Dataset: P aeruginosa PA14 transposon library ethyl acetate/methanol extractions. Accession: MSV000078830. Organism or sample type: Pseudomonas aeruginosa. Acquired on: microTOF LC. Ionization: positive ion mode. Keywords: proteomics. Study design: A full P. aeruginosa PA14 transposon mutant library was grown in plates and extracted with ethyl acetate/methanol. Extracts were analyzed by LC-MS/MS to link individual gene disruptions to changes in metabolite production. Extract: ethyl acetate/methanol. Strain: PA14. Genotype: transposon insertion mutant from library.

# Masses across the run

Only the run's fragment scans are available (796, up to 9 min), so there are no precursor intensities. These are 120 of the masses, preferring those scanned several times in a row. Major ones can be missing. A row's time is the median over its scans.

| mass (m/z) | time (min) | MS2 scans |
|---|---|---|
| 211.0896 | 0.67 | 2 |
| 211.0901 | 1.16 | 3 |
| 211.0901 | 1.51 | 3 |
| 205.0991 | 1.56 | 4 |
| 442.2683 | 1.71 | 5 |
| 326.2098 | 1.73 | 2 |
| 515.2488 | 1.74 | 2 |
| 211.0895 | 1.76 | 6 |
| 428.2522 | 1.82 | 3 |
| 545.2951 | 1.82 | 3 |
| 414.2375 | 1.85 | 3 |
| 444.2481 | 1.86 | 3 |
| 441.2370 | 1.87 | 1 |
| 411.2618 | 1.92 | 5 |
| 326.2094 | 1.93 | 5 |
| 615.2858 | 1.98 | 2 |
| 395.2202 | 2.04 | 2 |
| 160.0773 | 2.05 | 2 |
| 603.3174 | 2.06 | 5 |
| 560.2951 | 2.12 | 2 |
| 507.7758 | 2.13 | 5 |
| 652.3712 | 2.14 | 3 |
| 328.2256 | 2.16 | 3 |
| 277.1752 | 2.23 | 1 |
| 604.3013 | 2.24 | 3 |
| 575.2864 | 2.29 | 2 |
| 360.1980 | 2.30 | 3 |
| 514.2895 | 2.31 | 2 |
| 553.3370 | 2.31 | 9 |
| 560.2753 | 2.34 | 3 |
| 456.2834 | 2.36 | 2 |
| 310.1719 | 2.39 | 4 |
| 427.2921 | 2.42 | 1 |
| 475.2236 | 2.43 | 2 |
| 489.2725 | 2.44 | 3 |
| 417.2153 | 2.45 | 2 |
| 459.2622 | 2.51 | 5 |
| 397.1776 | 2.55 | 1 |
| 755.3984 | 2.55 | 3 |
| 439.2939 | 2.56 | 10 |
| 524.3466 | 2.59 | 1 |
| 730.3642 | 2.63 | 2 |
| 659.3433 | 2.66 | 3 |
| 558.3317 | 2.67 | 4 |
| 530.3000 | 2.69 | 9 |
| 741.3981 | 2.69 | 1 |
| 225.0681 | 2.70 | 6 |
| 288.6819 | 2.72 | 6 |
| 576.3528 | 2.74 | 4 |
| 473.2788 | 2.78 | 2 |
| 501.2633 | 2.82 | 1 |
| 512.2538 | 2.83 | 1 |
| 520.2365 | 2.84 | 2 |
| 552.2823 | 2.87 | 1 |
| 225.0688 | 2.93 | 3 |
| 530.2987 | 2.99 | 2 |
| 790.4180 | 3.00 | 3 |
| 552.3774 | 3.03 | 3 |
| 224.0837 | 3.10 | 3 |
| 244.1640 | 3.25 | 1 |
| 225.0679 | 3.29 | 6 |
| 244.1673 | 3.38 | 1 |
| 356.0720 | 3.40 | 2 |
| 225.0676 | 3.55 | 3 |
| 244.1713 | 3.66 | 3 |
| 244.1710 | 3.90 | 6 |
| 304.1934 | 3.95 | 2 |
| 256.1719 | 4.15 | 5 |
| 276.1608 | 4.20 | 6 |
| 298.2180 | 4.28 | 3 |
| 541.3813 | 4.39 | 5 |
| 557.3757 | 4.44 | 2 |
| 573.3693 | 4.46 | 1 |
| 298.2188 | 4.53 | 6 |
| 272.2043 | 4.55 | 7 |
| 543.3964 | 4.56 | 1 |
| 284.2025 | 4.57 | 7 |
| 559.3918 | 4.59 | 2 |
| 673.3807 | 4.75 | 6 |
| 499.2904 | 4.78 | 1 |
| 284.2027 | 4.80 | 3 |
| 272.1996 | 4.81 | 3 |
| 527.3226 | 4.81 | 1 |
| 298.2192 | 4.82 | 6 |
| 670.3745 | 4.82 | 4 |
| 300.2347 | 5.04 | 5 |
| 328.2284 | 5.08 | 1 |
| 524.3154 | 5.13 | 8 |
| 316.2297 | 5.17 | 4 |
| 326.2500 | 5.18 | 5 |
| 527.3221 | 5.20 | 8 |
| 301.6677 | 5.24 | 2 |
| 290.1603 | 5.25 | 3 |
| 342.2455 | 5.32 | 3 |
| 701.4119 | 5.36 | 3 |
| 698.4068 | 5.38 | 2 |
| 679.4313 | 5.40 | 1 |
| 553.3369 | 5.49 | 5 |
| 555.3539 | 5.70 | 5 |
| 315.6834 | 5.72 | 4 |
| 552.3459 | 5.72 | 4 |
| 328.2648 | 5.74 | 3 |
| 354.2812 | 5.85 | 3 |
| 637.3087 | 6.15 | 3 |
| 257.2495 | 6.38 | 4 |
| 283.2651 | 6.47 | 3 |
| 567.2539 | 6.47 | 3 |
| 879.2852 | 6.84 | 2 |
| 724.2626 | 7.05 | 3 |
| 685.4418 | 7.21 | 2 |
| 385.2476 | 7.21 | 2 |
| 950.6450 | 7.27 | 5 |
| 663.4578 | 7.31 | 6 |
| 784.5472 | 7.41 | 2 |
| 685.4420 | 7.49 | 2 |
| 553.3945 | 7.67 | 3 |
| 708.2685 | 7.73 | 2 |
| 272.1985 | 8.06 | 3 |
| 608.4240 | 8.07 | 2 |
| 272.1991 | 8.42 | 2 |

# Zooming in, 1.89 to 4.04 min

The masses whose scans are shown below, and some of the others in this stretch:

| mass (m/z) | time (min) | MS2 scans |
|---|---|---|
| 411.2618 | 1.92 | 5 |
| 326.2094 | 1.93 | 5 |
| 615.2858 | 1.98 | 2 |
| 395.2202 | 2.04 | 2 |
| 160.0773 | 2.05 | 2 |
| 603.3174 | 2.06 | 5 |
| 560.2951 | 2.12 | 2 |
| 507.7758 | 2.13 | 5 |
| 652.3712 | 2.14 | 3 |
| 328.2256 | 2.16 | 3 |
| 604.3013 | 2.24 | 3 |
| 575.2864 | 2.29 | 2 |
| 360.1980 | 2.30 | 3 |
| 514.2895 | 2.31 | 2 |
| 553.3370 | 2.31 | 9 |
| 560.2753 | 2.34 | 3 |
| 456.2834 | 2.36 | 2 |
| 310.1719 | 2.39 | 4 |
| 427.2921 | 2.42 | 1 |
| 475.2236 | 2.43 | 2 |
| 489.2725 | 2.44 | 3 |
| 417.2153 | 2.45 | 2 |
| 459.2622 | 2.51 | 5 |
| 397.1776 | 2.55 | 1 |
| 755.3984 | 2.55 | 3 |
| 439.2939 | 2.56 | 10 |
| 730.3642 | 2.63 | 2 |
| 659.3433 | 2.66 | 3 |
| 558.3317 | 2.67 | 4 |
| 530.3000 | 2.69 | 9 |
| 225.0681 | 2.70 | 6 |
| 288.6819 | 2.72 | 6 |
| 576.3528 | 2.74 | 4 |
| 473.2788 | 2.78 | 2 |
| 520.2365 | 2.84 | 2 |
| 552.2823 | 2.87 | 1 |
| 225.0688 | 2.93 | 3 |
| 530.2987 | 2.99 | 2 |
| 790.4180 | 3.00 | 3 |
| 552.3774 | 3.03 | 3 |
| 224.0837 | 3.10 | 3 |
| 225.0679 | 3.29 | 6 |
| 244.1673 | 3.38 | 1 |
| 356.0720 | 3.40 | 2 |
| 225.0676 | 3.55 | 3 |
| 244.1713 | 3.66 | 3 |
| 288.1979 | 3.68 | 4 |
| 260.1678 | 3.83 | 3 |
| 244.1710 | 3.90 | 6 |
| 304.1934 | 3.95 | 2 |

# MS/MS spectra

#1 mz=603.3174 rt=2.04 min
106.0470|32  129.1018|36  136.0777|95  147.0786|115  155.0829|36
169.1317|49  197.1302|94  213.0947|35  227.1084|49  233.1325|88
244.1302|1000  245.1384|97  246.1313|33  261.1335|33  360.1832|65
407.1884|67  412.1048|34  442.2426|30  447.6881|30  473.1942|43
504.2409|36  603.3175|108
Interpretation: Tentative composition C29H43N6O8+. A better scan would help confirm this.
Ranked candidates for C29H42N6O8 [M+H]+:
- CC(C)C(N)C(=O)N1CCCC1C(=O)NC(Cc1ccc(O)cc1)C(=O)N1CCCC1C(=O)NC(CCC(N)=O)C(=O)O (24%)
- none of these (76%)
Peaks:
- 233.1325 = C18H17+
- 244.1302 = C10H18N3O4+
- 473.1942 = C24H29N2O8+
- 603.3175 = precursor

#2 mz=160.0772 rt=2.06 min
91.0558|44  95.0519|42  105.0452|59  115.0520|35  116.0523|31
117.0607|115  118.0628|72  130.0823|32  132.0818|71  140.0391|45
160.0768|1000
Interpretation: C10H10NO+; most likely C10H9NO as [M+H]+. No structure assigned.

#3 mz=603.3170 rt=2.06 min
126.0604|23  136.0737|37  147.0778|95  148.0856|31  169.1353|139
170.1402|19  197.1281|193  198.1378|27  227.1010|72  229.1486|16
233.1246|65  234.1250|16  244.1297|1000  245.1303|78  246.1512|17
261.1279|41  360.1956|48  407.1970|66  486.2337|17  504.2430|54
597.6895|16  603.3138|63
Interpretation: Likely CC(C)C(N)C(=O)N1CCCC1C(=O)NC(Cc1ccc(O)cc1)C(=O)N1CCCC1C(=O)NC(CCC(N)=O)C(=O)O or a close isomer (C29H42N6O8, [M+H]+). Likely class: Polypeptides.
Peaks:
- 147.0778 = C5H11N2O3+
- 169.1353 = C9H17N2O+
- 197.1281 = C10H17N2O2+
- 233.1246 = C8H17N4O4+
- 244.1297 = C10H18N3O4+
- 504.2430 = C24H34N5O7+ loss of C5H9NO
- 603.3138 = precursor

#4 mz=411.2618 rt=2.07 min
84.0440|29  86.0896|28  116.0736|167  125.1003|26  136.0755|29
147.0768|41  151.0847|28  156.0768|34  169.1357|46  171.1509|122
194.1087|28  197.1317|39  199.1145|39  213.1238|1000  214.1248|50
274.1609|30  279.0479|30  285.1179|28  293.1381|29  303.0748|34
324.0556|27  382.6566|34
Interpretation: Likely CC(C)C(N)C(=O)NC(C(=O)N1CCCC1C(=O)N1CCCC1C(=O)O)C(C)C or a close isomer (C20H34N4O5, [M+H]+). Likely class: Polypeptides.
Peaks:
- 147.0768 = C5H11N2O3+
- 171.1509 = C9H19N2O+
- 213.1238 = C10H17N2O3+

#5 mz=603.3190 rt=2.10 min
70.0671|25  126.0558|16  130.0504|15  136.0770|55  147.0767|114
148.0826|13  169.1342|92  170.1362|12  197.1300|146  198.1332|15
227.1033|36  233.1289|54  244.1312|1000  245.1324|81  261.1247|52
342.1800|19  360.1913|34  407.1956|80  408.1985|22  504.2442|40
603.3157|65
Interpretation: Likely CC(C)C(N)C(=O)N1CCCC1C(=O)NC(Cc1ccc(O)cc1)C(=O)N1CCCC1C(=O)NC(CCC(N)=O)C(=O)O or a close isomer (C29H42N6O8, [M+H]+). Likely class: Polypeptides.
Peaks:
- 136.0770 = C8H10NO+
- 147.0767 = C5H11N2O3+
- 169.1342 = C9H17N2O+
- 197.1300 = C10H17N2O2+
- 233.1289 = C13H17N2O2+
- 603.3157 = precursor

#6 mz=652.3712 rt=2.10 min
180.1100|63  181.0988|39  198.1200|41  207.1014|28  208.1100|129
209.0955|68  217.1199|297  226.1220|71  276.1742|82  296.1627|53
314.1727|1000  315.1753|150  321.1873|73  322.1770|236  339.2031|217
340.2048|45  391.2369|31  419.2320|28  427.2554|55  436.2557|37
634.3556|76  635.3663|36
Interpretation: C30H50N7O9+; most likely C30H49N7O9 as [M+H]+. No structure assigned. Likely class: Polypeptides.
Ranked candidates for C30H49N7O9 [M+H]+:
- CC(C)CC(NC(=O)C1CCCN1C(=O)C(N)CCC(N)=O)C(=O)N1CCCC1C(=O)N1CCCC1C(=O)NC(C(=O)O)C(C)O (in silico) (13%)
- none of these (87%)
Peaks:
- 209.0955 = C15H13O+
- 226.1220 = C15H16NO+
- 276.1742 = C20H22N+
- 634.3556 = C30H48N7O8+ loss of H2O

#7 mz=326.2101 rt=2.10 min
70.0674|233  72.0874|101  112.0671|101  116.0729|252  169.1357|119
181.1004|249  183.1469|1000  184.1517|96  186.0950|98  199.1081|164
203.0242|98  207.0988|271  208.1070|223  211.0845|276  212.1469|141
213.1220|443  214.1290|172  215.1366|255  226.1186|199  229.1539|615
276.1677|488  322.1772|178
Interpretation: C16H28N3O4+; most likely C16H27N3O4 as [M+H]+. No structure assigned. A better scan would help confirm this.
Ranked candidates for C16H27N3O4 [M+H]+:
- Ile-Pro-Pro, CCC(C)C(N)C(=O)N1CCCC1C(=O)N1CCCC1C(=O)O (22%)
- Leu-Pro-Pro, CC(C)CC(N)C(=O)N1CCCC1C(=O)N1CCCC1C(=O)O (18%)
- Pro-Ile-Pro, CCC(C)C(NC(=O)C1CCCN1)C(=O)N1CCCC1C(=O)O (5%)
- Pro-Leu-Pro, CC(C)CC(NC(=O)C1CCCN1)C(=O)N1CCCC1C(=O)O (4%)
- none of these (51%)
Peaks:
- 181.1004 = C14H13+
- 199.1081 = C9H15N2O3+
- 208.1070 = C10H14N3O2+
- 213.1220 = C10H17N2O3+
- 215.1366 = C10H19N2O3+
- 226.1186 = C10H16N3O3+
- 229.1539 = C11H21N2O3+ loss of C5H7NO
- 276.1677 = C15H22N3O2+

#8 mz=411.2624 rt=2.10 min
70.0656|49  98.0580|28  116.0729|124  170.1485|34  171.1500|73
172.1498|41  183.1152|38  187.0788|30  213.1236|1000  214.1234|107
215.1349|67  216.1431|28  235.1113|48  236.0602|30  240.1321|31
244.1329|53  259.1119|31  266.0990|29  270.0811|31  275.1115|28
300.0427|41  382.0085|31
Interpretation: Tentative composition C20H35N4O5+.
Ranked candidates for C20H34N4O5 [M+H]+:
- CC(C)C(N)C(=O)NC(C(=O)N1CCCC1C(=O)N1CCCC1C(=O)O)C(C)C (48%)
- none of these (52%)
Peaks:
- 70.0656 = C4H8N+
- 171.1500 = C9H19N2O+
- 213.1236 = C10H17N2O3+
- 214.1234 = C14H16NO+
- 235.1113 = C17H15O+

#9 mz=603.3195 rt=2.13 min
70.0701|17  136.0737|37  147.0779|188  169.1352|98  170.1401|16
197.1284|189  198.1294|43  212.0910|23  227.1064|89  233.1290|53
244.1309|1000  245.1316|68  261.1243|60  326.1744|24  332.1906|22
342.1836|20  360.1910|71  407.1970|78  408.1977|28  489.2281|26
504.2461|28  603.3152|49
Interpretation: Likely CC(C)C(N)C(=O)N1CCCC1C(=O)NC(Cc1ccc(O)cc1)C(=O)N1CCCC1C(=O)NC(CCC(N)=O)C(=O)O or a close isomer (C29H42N6O8, [M+H]+). Likely class: Polypeptides.
Peaks:
- 147.0779 = C5H11N2O3+
- 169.1352 = C9H17N2O+
- 197.1284 = C10H17N2O2+
- 233.1290 = C13H17N2O2+
- 603.3152 = precursor

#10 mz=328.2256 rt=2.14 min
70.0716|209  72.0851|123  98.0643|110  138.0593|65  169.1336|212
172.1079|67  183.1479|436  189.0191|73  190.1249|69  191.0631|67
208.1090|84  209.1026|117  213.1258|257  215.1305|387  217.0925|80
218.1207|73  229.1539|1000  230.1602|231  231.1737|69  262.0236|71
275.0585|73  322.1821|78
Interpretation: Tentative composition C16H30N3O4+. A better scan would help confirm this.
Ranked candidates for C16H29N3O4 [M+H]+:
- Ile-Pro-Val, CCC(C)C(N)C(=O)N1CCCC1C(=O)NC(C(=O)O)C(C)C (16%)
- CCC(C)C(NC(=O)C1CCCN1C(=O)C(N)C(C)C)C(=O)O (7%)
- Diprotin B, CC(C)CC(NC(=O)C1CCCN1C(=O)C(N)C(C)C)C(=O)O (4%)
- none of these (73%)
Peaks:
- 169.1336 = C9H17N2O+
- 172.1079 = C7H14N3O2+
- 183.1479 = C10H19N2O+
- 229.1539 = C11H21N2O3+ loss of C5H9NO

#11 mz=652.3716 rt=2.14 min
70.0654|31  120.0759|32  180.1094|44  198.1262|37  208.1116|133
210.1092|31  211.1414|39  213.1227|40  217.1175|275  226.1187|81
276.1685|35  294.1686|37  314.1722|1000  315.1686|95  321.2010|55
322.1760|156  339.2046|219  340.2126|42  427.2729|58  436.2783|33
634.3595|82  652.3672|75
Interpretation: C30H50N7O9+; most likely C30H49N7O9 as [M+H]+. No structure assigned. Likely class: Polypeptides. A better scan would help confirm this.
Ranked candidates for C30H49N7O9 [M+H]+:
- CC(C)CC(NC(=O)C1CCCN1C(=O)C(N)CCC(N)=O)C(=O)N1CCCC1C(=O)N1CCCC1C(=O)NC(C(=O)O)C(C)O (in silico) (11%)
- none of these (89%)
Peaks:
- 208.1116 = C15H14N+
- 213.1227 = C10H17N2O3+
- 226.1187 = C10H16N3O3+
- 634.3595 = C30H48N7O8+ loss of H2O
- 652.3672 = precursor

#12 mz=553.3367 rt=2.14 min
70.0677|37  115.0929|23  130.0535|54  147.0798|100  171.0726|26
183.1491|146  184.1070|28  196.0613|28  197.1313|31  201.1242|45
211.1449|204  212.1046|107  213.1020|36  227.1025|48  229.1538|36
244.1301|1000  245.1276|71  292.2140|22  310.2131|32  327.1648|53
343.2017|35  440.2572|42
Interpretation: Tentatively CC(C)CC(N)C(=O)N1CCCC1C(=O)NC(C(=O)N1CCCC1C(=O)NC(CCC(N)=O)C(=O)O)C(C)C or a related isomer (C26H44N6O7, [M+H]+).
Peaks:
- 147.0798 = C10H11O+
- 183.1491 = C10H19N2O+
- 201.1242 = C9H17N2O3+
- 211.1449 = C11H19N2O2+
- 244.1301 = C10H18N3O4+
- 245.1276 = C14H17N2O2+
- 440.2572 = C25H34N3O4+

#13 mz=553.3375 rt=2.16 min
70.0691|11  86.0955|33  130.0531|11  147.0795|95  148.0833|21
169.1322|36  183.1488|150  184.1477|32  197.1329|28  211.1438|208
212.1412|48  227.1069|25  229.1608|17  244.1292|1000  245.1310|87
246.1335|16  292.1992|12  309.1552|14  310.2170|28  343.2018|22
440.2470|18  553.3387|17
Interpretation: Tentatively CC(C)CC(N)C(=O)N1CCCC1C(=O)NC(C(=O)N1CCCC1C(=O)NC(CCC(N)=O)C(=O)O)C(C)C or a related isomer (C26H44N6O7, [M+H]+).
Peaks:
- 147.0795 = C10H11O+
- 183.1488 = C10H19N2O+
- 211.1438 = C11H19N2O2+
- 244.1292 = C10H18N3O4+
- 553.3387 = precursor

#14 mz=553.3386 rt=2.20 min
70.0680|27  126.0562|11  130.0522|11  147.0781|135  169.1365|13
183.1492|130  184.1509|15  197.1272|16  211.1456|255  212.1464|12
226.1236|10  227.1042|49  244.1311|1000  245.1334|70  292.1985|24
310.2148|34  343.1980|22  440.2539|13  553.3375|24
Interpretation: Tentatively CC(C)CC(N)C(=O)N1CCCC1C(=O)NC(C(=O)N1CCCC1C(=O)NC(CCC(N)=O)C(=O)O)C(C)C or a related isomer (C26H44N6O7, [M+H]+).
Peaks:
- 147.0781 = C5H11N2O3+
- 183.1492 = C10H19N2O+
- 553.3375 = precursor

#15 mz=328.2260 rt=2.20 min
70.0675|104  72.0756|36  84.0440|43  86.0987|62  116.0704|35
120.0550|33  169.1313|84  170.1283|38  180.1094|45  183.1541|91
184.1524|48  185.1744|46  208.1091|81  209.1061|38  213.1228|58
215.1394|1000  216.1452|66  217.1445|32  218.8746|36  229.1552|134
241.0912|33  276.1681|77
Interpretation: Tentative composition C16H30N3O4+.
Ranked candidates for C16H29N3O4 [M+H]+:
- Ile-Pro-Val, CCC(C)C(N)C(=O)N1CCCC1C(=O)NC(C(=O)O)C(C)C (38%)
- none of these (62%)
Peaks:
- 84.0440 = C4H6NO+
- 213.1228 = C10H17N2O3+
- 215.1394 = C10H19N2O3+
- 229.1552 = C11H21N2O3+ loss of C5H9NO
- 276.1681 = C15H22N3O2+

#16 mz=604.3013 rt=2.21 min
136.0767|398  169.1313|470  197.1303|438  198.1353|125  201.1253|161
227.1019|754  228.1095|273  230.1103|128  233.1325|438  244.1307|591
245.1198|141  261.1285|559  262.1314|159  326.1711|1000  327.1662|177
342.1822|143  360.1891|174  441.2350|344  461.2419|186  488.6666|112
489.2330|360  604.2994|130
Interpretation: Tentatively beta-casochemotide-1, CC(C)C(NC(=O)C1CCCN1C(=O)C(N)Cc1ccc(O)cc1)C(=O)NC(CCC(=O)O)C(=O)N1CCCC1C(=O)O or a related isomer (C29H41N5O9, [M+H]+). Likely class: Polypeptides. A better scan would help confirm this.
Ranked candidates for C29H41N5O9 [M+H]+:
- beta-casochemotide-1, CC(C)C(NC(=O)C1CCCN1C(=O)C(N)Cc1ccc(O)cc1)C(=O)NC(CCC(=O)O)C(=O)N1CCCC1C(=O)O (37%)
- none of these (63%)
Peaks:
- 136.0767 = C8H10NO+
- 227.1019 = C10H15N2O4+
- 233.1325 = C18H17+
- 261.1285 = C19H17O+
- 342.1822 = C19H24N3O3+
- 489.2330 = C24H33N4O7+
- 604.2994 = precursor

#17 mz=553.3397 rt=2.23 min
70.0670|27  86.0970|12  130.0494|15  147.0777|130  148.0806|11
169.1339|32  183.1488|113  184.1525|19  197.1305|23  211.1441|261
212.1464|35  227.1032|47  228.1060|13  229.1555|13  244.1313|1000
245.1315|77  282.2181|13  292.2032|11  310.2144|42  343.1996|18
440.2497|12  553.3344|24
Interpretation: Tentatively CC(C)CC(N)C(=O)N1CCCC1C(=O)NC(C(=O)N1CCCC1C(=O)NC(CCC(N)=O)C(=O)O)C(C)C or a related isomer (C26H44N6O7, [M+H]+).
Peaks:
- 147.0777 = C5H11N2O3+
- 183.1488 = C10H19N2O+
- 211.1441 = C11H19N2O2+
- 245.1315 = C19H17+
- 553.3344 = precursor

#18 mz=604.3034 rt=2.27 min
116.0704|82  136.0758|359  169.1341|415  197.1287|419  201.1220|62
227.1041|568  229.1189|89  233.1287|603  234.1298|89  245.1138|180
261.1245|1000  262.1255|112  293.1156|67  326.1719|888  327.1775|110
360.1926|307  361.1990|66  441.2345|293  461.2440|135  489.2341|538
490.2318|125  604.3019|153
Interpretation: Likely beta-casochemotide-1, CC(C)C(NC(=O)C1CCCN1C(=O)C(N)Cc1ccc(O)cc1)C(=O)NC(CCC(=O)O)C(=O)N1CCCC1C(=O)O or a close isomer (C29H41N5O9, [M+H]+). Likely class: Polypeptides.
Peaks:
- 116.0704 = C5H10NO2+
- 136.0758 = C8H10NO+
- 169.1341 = C9H17N2O+
- 197.1287 = C10H17N2O2+
- 229.1189 = C10H17N2O4+
- 233.1287 = C13H17N2O2+
- 245.1138 = C10H17N2O5+
- 489.2341 = C24H33N4O7+
- 604.3019 = precursor

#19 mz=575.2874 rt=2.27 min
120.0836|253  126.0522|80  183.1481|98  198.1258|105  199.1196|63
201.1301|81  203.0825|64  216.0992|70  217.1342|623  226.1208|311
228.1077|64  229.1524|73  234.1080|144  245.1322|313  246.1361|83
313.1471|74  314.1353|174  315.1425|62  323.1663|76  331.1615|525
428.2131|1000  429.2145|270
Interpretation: Tentatively NC(=O)CCC(NC(=O)C1CCCN1C(=O)C1CCCN1C(=O)C(N)Cc1ccccc1)C(=O)NC(CO)C(=O)O or a related isomer (C27H38N6O8, [M+H]+). Likely class: Polypeptides. A better scan would help confirm this.
Peaks:
- 183.1481 = C10H19N2O+
- 199.1196 = C8H15N4O2+
- 203.0825 = C11H11N2O2+
- 217.1342 = C13H17N2O+
- 229.1524 = C11H21N2O3+
- 234.1080 = C8H16N3O5+
- 245.1322 = C19H17+

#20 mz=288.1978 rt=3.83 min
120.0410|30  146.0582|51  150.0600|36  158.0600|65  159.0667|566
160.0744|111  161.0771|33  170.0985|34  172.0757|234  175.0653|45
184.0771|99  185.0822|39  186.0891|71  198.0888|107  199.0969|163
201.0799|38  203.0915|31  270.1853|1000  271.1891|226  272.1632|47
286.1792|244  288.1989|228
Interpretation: Tentative composition C18H26NO2+. A better scan would help confirm this.
Peaks:
- 146.0582 = C9H8NO+
- 158.0600 = C10H8NO+
- 160.0744 = C10H10NO+
- 172.0757 = C11H10NO+
- 186.0891 = C12H12NO+
- 270.1853 = C18H24NO+ loss of H2O
- 272.1632 = C17H22NO2+ loss of CH4
- 288.1989 = precursor

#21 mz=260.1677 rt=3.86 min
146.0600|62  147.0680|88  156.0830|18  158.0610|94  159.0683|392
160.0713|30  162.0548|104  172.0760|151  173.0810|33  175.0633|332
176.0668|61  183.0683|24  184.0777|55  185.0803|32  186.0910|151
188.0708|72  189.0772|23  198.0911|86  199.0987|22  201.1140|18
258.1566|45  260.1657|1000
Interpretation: Likely calcium adduct ion: CaC15H26N+.

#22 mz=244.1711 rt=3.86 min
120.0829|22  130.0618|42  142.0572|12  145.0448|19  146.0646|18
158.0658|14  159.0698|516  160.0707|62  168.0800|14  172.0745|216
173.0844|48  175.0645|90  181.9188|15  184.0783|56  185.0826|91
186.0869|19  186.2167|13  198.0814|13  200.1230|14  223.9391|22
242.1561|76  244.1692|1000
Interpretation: C16H21NO, seen as [M+H]+; assigned to HHQ, CCCCCCCc1cc(=O)c2ccccc2[nH]1.

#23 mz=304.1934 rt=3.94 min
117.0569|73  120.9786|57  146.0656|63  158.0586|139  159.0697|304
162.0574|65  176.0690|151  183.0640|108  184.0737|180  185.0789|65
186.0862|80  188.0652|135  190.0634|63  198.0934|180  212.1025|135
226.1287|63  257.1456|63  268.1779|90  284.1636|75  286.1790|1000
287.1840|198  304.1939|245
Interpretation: Tentative composition C18H26NO3+.
Peaks:
- 158.0586 = C10H8NO+
- 176.0690 = C10H10NO2+
- 286.1790 = C18H24NO2+ loss of H2O
- 304.1939 = precursor

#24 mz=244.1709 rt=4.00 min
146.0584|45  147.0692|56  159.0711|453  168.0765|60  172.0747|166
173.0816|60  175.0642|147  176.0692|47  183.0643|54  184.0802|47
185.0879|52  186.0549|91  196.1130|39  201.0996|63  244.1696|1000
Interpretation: C16H22NO+; most likely C16H21NO as [M+H]+. No structure assigned.

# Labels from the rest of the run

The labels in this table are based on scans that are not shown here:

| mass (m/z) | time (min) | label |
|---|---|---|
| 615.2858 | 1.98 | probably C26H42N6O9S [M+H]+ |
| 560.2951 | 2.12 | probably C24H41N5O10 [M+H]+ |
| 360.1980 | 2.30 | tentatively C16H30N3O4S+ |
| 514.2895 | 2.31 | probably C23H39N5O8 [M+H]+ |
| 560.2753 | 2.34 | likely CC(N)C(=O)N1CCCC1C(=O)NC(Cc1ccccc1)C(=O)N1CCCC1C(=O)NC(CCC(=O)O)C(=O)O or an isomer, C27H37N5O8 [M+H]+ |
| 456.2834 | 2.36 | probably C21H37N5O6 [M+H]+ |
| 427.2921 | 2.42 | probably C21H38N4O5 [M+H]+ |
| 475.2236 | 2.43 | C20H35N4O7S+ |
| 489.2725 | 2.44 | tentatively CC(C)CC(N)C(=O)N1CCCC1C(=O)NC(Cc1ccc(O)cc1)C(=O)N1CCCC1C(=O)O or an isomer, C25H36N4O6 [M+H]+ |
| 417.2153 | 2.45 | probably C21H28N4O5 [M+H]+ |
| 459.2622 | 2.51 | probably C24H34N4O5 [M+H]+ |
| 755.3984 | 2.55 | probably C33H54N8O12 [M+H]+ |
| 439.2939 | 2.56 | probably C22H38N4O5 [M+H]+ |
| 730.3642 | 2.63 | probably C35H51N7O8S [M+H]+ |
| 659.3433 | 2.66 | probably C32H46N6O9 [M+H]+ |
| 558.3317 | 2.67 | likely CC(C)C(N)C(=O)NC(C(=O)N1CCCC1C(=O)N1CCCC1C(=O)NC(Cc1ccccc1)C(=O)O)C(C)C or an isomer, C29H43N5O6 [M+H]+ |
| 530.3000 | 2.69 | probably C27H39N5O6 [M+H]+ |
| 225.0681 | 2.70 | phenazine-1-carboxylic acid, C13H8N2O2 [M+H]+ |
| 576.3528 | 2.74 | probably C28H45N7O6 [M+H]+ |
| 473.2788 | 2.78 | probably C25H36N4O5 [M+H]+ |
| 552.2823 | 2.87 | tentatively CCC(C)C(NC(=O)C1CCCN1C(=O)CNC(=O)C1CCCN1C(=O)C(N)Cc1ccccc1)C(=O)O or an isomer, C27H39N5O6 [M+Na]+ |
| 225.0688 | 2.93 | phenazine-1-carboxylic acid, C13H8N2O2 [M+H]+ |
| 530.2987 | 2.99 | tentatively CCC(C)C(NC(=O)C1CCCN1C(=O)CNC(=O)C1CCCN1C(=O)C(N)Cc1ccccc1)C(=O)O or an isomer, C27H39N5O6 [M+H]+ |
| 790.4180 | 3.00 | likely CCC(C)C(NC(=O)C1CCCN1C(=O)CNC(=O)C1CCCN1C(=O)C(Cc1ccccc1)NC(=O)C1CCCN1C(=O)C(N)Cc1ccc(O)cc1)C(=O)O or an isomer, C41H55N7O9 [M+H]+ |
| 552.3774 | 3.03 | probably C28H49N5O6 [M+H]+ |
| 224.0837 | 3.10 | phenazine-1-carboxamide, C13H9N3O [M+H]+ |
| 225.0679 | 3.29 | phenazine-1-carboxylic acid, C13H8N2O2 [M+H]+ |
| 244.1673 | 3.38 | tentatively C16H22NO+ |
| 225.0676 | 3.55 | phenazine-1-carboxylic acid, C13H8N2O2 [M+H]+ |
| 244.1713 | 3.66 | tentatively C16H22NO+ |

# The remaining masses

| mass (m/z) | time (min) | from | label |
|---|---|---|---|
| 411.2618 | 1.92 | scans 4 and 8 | likely CC(C)C(N)C(=O)NC(C(=O)N1CCCC1C(=O)N1CCCC1C(=O)O)C(C)C or an isomer, C20H34N4O5 [M+H]+ |
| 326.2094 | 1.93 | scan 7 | probably C16H27N3O4 [M+H]+ |
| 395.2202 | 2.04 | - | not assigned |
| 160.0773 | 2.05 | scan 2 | probably C10H9NO [M+H]+ |
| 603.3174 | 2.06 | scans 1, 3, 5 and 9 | likely CC(C)C(N)C(=O)N1CCCC1C(=O)NC(Cc1ccc(O)cc1)C(=O)N1CCCC1C(=O)NC(CCC(N)=O)C(=O)O or an isomer, C29H42N6O8 [M+H]+ |
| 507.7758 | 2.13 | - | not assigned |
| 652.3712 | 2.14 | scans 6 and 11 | probably C30H49N7O9 [M+H]+ |
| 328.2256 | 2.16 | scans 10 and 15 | tentatively C16H30N3O4+ |
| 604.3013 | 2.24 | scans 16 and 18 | likely beta-casochemotide-1 or an isomer, C29H41N5O9 [M+H]+ |
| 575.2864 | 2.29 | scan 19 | tentatively NC(=O)CCC(NC(=O)C1CCCN1C(=O)C1CCCN1C(=O)C(N)Cc1ccccc1)C(=O)NC(CO)C(=O)O or an isomer, C27H38N6O8 [M+H]+ |
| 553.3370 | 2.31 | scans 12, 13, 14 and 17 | tentatively CC(C)CC(N)C(=O)N1CCCC1C(=O)NC(C(=O)N1CCCC1C(=O)NC(CCC(N)=O)C(=O)O)C(C)C or an isomer, C26H44N6O7 [M+H]+ |
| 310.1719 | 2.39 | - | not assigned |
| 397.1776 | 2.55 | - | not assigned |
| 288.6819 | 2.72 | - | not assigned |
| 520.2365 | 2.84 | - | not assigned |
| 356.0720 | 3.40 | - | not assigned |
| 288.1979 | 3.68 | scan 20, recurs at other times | tentatively C18H26NO2+ (perhaps background, or a peak's tail) |
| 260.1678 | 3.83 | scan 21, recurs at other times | probably a calcium adduct ion (perhaps background, or a peak's tail) |
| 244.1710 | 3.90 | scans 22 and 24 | likely HHQ, C16H21NO [M+H]+ |
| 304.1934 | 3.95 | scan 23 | tentatively C18H26NO3+ |